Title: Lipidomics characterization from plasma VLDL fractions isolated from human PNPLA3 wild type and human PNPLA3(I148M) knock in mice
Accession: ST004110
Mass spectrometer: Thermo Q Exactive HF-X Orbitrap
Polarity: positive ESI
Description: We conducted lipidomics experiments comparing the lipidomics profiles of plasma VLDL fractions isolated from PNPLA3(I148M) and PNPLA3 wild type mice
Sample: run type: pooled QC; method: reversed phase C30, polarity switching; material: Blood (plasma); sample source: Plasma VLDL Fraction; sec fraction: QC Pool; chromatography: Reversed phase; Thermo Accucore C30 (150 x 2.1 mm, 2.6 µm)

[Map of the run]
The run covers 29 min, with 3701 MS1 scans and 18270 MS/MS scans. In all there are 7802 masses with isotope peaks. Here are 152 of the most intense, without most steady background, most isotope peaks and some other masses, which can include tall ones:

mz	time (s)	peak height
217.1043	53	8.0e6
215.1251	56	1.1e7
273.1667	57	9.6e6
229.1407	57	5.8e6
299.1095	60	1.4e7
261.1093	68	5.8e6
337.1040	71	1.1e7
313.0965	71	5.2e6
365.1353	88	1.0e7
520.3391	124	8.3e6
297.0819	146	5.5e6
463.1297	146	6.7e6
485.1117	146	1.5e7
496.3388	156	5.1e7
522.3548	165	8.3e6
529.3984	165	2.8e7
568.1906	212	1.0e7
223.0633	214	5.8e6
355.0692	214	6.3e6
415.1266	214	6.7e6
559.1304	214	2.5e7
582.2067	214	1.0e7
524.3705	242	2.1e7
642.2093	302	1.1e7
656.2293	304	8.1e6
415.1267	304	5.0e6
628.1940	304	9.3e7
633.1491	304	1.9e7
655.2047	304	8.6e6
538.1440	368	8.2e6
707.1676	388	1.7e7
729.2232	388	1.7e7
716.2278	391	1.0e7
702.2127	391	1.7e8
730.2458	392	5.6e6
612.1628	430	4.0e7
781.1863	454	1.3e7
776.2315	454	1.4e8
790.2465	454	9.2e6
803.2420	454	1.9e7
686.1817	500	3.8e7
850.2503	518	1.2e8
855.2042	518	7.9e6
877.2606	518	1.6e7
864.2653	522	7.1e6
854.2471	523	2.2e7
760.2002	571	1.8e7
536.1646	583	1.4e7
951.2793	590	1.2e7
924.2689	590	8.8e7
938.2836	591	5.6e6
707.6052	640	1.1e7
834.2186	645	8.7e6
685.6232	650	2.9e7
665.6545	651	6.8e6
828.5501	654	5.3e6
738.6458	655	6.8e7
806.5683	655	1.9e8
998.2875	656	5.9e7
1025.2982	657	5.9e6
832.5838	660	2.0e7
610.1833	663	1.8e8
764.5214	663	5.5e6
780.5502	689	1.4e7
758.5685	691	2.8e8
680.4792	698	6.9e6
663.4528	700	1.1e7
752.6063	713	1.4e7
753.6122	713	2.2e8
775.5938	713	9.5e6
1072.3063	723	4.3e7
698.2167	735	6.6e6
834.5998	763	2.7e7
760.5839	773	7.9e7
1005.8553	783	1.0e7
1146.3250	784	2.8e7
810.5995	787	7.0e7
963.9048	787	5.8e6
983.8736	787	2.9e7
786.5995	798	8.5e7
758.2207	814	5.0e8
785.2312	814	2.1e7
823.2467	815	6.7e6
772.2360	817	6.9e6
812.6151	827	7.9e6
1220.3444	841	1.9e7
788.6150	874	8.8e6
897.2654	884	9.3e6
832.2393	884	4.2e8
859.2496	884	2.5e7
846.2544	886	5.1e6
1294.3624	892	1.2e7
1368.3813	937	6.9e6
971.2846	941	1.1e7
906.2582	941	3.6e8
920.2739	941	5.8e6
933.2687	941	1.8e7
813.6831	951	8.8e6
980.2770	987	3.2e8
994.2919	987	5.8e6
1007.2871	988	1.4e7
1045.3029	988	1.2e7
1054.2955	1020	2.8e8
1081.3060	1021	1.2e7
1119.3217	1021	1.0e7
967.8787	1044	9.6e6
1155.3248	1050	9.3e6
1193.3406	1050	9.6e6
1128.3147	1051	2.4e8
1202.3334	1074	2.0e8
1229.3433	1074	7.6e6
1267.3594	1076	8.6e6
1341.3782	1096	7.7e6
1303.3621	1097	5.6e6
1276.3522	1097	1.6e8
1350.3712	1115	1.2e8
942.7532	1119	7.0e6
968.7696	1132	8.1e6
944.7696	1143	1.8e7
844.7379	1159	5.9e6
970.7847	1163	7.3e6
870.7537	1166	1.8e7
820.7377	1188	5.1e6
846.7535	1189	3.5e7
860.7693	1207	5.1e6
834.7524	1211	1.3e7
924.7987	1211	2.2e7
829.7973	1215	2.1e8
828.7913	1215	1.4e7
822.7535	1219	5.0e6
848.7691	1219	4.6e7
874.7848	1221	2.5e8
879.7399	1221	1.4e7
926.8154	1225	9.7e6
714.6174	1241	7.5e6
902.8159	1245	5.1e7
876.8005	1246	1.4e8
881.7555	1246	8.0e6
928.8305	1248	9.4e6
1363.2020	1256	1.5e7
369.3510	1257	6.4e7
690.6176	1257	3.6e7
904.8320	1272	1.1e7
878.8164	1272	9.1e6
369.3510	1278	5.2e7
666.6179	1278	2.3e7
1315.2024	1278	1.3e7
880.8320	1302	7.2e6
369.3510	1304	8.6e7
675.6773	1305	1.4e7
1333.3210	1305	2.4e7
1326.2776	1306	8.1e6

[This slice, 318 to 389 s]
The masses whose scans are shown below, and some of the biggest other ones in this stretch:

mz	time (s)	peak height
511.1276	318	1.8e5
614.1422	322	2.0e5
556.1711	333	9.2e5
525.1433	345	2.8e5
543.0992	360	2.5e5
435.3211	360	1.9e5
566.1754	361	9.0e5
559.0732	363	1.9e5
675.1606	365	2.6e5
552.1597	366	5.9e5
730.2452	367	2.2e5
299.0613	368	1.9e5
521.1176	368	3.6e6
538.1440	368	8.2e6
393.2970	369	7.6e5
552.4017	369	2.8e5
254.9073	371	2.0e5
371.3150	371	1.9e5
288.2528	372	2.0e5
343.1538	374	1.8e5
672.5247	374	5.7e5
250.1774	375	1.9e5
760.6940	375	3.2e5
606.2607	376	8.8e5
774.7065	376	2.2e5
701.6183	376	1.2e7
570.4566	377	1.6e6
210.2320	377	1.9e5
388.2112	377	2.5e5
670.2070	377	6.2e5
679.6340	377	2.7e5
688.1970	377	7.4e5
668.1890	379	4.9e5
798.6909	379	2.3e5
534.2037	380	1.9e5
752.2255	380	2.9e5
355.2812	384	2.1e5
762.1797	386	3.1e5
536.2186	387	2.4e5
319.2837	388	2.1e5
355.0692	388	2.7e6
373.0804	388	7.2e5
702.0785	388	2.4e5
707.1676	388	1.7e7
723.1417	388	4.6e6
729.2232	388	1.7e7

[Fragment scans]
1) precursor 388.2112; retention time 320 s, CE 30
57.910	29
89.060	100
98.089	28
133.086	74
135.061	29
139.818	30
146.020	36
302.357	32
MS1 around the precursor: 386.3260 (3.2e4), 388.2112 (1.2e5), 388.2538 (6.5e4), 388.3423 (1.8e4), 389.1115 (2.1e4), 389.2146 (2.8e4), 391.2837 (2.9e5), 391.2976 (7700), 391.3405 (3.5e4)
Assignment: Ion formula probably C22H30NO5+.

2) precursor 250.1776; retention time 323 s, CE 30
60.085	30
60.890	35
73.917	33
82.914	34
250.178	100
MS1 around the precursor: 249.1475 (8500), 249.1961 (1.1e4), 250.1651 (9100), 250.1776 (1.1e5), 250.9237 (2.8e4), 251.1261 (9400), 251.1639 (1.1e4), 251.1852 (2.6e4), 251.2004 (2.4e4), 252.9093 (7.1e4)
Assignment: The ion is C13H25NNaO2+. This ion alone may not settle the call. Some main peaks are unassigned, so the spectrum may be mixed.

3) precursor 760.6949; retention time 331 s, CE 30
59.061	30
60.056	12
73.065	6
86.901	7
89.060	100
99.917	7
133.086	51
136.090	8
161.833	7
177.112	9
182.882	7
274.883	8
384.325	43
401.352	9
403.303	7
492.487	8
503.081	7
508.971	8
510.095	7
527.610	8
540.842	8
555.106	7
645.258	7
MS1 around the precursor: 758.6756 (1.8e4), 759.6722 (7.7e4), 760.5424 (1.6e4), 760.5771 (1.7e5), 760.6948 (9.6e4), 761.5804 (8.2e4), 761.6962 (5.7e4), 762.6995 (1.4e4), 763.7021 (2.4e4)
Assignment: By mass alone: 133.086 C6H13O3+, 89.060 C4H9O2+, 73.065 C4H9O+. Commonly read as 133.086 (polyethylene glycol unit), 89.060 (polyethylene glycol unit), though other structures fit. The spectrum may be mixed.

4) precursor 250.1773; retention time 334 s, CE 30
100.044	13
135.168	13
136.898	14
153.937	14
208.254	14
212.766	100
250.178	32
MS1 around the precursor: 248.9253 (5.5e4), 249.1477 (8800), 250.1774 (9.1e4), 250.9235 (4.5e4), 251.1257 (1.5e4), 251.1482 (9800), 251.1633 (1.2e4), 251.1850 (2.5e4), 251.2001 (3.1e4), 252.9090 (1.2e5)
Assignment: The ion is C13H25NNaO2+. This ion alone may not settle the call. Some main peaks are unassigned, so the spectrum may be mixed.

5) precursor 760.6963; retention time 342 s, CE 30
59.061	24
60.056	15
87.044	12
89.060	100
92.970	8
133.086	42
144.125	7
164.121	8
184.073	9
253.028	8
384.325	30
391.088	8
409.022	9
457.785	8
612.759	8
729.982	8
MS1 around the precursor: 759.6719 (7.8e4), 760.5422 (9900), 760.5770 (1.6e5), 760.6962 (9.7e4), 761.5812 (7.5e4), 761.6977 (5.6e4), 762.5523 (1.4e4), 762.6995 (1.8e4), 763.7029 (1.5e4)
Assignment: By mass alone: 144.125 C5H14N5+, 133.086 C6H13O3+, 89.060 C4H9O2+, 87.044 C4H7O2+. Commonly read as 133.086 (polyethylene glycol unit), 89.060 (polyethylene glycol unit), though other structures fit. The spectrum may be mixed.

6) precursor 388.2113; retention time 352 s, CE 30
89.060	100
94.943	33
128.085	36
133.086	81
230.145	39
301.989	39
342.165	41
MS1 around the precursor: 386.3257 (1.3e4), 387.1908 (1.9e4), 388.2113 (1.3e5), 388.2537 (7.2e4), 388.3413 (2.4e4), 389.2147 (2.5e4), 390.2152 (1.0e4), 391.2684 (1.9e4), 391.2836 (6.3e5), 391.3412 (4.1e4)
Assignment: Ion formula probably C22H30NO5+. Some main peaks are unassigned, so the spectrum may be mixed.

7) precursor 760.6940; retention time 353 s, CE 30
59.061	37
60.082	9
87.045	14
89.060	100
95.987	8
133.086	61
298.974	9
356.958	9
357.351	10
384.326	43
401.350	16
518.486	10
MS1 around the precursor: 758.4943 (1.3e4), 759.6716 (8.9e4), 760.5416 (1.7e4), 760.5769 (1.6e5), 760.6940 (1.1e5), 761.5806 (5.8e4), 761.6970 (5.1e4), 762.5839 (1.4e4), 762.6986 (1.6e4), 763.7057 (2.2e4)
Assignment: By mass alone: 133.086 C6H13O3+, 89.060 C4H9O2+, 87.045 C4H7O2+. Commonly read as 133.086 (polyethylene glycol unit), 89.060 (polyethylene glycol unit), though other structures fit. The spectrum may be mixed.

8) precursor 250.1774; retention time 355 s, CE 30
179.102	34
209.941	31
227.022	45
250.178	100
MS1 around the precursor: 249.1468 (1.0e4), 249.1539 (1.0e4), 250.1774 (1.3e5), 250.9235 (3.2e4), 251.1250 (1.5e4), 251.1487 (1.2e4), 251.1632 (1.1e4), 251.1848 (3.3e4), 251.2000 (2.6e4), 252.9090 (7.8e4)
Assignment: The ion is C13H25NNaO2+. This ion alone may not settle the call. Some main peaks are unassigned, so the spectrum may be mixed.

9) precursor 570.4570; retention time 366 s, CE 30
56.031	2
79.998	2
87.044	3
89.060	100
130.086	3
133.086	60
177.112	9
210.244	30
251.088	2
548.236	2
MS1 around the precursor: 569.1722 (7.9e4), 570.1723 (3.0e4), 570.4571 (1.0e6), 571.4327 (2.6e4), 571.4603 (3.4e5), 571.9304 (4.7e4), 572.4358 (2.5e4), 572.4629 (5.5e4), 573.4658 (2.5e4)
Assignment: Ion C29H64NO9+, likely [M+NH4]+ of C29H60O9; structure open. Confidence 0.93. Class: Organooxygen compounds.
Possible structures for C29H60O9 [M+NH4]+ (probability):
- CCCCCCCCCCCC(C)OCCOCCOCCOCCOCCOCCOCCOCCO 26%
- CCCCCCCCCCCCCOCCOCCOCCOCCOCCOCCOCCOCCO 14%
- CCCCCCCCCCC(CC)OCCOCCOCCOCCOCCOCCOCCOCCO (in silico) 4%
- CCCCCCC(CCCCCC)OCCOCCOCCOCCOCCOCCOCCOCCO (in silico) 3%
- not listed 53%
Annotated peaks:
- 89.060: C4H9O2+
- 133.086: C6H13O3+
- 177.112: C8H17O4+

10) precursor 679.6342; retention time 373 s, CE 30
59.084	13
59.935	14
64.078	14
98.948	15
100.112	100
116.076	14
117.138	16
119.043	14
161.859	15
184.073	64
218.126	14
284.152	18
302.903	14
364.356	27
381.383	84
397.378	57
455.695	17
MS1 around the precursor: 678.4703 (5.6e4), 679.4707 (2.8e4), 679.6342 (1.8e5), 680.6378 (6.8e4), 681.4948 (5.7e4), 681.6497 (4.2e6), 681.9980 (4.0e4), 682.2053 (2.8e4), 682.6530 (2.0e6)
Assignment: By mass alone: 117.138 C6H17N2+, 100.112 C6H14N+.

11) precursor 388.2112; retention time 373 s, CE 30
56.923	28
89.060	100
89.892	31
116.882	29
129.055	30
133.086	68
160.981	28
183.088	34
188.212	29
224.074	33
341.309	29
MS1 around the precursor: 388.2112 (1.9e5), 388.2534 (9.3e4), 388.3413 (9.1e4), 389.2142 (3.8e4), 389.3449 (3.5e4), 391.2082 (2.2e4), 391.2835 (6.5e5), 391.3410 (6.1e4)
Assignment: Ion formula probably C22H30NO5+.

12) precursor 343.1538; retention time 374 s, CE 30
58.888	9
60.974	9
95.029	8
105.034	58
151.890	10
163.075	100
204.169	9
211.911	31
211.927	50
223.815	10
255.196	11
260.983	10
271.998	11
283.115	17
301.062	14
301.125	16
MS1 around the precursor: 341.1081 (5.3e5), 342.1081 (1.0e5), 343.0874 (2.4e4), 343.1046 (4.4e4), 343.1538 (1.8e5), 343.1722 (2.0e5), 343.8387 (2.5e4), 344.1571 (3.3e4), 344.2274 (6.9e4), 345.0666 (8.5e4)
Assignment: [M+H]+ of C20H22O5; probably Di(propylene glycol) dibenzoate, CC(COCC(C)OC(=O)c1ccccc1)OC(=O)c1ccccc1 or a near isomer. Confidence 0.74. The spectrum may be mixed.
Possible structures for C20H22O5 [M+H]+ (probability):
- Di(propylene glycol) dibenzoate, CC(COCC(C)OC(=O)c1ccccc1)OC(=O)c1ccccc1 43%
- 2-(2-benzoyloxypropoxy)propyl benzoate, CC(COC(=O)c1ccccc1)OCC(C)OC(=O)c1ccccc1 18%
- 3-(3-benzoyloxypropoxy)propyl benzoate, O=C(OCCCOCCCOC(=O)c1ccccc1)c1ccccc1 6%
- 3-(2-benzoyloxypropoxy)propyl benzoate, CC(COCCCOC(=O)c1ccccc1)OC(=O)c1ccccc1 3%
- not listed 30%
Annotated peaks:
- 105.034: C7H5O+
- 163.075: C10H11O2+

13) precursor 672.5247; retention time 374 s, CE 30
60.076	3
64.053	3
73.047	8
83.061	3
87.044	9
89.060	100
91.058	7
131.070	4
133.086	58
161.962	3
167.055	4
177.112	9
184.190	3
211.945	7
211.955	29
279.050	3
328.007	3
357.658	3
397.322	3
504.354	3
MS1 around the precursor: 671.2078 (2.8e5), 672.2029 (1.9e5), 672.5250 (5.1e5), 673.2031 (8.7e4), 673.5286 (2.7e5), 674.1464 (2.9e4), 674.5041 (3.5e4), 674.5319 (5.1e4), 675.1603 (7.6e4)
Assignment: [M+NH4]+ of C34H70O11; a weak lead is CCCCCCCCCCCCCCOCCOCCOCCOCCOCCOCCOCCOCCOCCOCCO or something close to it. Confidence 0.52. Class: Organooxygen compounds.
Possible structures for C34H70O11 [M+NH4]+ (probability):
- CCCCCCCCCCCCCCOCCOCCOCCOCCOCCOCCOCCOCCOCCOCCO 38%
- not listed 62%
Annotated peaks:
- 87.044: C4H7O2+
- 89.060: C4H9O2+
- 131.070: C6H11O3+
- 133.086: C6H13O3+
- 167.055: C5H11O6+
- 177.112: C8H17O4+

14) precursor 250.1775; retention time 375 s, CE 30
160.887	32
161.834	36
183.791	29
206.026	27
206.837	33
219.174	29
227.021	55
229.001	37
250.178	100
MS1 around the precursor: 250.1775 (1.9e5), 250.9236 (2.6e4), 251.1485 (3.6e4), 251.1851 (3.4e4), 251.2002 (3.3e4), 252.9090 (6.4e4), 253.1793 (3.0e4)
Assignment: The ion is C13H25NNaO2+. This ion alone may not settle the call. Some main peaks are unassigned, so the spectrum may be mixed.

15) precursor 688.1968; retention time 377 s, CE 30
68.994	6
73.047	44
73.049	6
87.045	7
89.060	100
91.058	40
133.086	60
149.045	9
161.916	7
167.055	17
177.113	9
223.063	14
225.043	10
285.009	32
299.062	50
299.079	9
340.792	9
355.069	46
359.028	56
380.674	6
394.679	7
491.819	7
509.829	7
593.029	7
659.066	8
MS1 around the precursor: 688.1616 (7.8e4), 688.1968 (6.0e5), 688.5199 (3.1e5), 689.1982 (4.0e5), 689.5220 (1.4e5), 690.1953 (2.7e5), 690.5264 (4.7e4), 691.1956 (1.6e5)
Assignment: By mass alone: 149.045 C5H9O5+, 133.086 C6H13O3+, 89.060 C4H9O2+. Commonly read as 133.086 (polyethylene glycol unit), 89.060 (polyethylene glycol unit), though other structures fit.

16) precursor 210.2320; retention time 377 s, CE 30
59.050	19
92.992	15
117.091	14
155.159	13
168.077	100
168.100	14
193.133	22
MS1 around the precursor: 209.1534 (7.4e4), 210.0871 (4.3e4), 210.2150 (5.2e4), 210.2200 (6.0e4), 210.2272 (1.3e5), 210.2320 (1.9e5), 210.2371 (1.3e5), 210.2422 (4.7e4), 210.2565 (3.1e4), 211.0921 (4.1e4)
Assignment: No confident match or formula. The spectrum may be mixed.

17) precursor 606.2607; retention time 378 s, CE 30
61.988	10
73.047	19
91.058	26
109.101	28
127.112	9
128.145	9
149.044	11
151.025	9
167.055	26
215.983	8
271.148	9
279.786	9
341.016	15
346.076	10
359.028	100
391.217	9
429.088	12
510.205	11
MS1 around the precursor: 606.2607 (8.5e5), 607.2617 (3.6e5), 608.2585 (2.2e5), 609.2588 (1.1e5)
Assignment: By mass alone: 149.044 C5H9O5+, 127.112 C8H15O+, 109.101 C8H13+.

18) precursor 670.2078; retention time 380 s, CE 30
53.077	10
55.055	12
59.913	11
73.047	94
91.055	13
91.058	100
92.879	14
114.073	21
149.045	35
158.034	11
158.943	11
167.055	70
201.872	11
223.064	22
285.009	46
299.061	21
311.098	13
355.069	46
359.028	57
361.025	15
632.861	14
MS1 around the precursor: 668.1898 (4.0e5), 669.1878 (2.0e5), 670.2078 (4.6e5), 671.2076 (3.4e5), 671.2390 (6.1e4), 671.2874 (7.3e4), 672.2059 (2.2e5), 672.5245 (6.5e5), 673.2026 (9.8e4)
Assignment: By mass alone: 149.045 C5H9O5+, 91.055 C7H7+.

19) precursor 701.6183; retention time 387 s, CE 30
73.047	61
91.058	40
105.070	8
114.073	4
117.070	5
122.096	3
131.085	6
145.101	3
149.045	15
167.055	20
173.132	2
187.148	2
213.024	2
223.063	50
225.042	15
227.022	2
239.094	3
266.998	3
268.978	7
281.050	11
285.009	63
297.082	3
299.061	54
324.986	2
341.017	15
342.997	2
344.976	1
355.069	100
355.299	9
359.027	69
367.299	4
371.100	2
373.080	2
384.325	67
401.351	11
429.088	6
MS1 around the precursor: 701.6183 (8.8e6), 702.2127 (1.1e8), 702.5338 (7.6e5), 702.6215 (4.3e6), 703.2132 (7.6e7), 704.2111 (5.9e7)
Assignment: By mass alone: 149.045 C5H9O5+, 131.085 C10H11+, 117.070 C9H9+, 105.070 C8H9+.

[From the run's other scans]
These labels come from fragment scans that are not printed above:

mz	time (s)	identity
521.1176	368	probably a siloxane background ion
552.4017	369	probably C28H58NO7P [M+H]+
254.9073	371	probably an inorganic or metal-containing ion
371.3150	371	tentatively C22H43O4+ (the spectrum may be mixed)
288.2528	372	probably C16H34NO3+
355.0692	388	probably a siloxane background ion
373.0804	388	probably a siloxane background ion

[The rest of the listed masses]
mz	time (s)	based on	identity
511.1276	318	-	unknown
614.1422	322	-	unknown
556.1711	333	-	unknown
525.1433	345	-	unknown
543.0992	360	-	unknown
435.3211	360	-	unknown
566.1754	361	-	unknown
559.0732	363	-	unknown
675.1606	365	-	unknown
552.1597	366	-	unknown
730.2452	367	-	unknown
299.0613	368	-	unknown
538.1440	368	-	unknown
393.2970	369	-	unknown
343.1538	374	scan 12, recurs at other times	likely Di(propylene glycol) dibenzoate or an isomer, C20H22O5 [M+H]+ (the spectrum may be mixed), usually a lab contaminant (perhaps background, or a peak's tail)
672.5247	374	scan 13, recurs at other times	tentatively CCCCCCCCCCCCCCOCCOCCOCCOCCOCCOCCOCCOCCOCCOCCO or an isomer, C34H70O11 [M+NH4]+, usually a lab contaminant (perhaps background, or a peak's tail)
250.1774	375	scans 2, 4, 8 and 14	probably C13H25NNaO2+ (the spectrum may be mixed)
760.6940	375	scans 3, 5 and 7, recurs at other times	unknown (perhaps background, or a peak's tail)
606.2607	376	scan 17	unknown
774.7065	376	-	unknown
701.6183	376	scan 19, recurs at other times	unknown (perhaps background, or a peak's tail)
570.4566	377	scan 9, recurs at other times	probably C29H60O9 [M+NH4]+ (perhaps background, or a peak's tail)
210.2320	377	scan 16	unknown
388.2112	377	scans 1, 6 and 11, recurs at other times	tentatively C22H30NO5+ (perhaps background, or a peak's tail)
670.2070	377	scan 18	unknown
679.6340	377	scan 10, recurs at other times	unknown (perhaps background, or a peak's tail)
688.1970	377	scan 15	unknown
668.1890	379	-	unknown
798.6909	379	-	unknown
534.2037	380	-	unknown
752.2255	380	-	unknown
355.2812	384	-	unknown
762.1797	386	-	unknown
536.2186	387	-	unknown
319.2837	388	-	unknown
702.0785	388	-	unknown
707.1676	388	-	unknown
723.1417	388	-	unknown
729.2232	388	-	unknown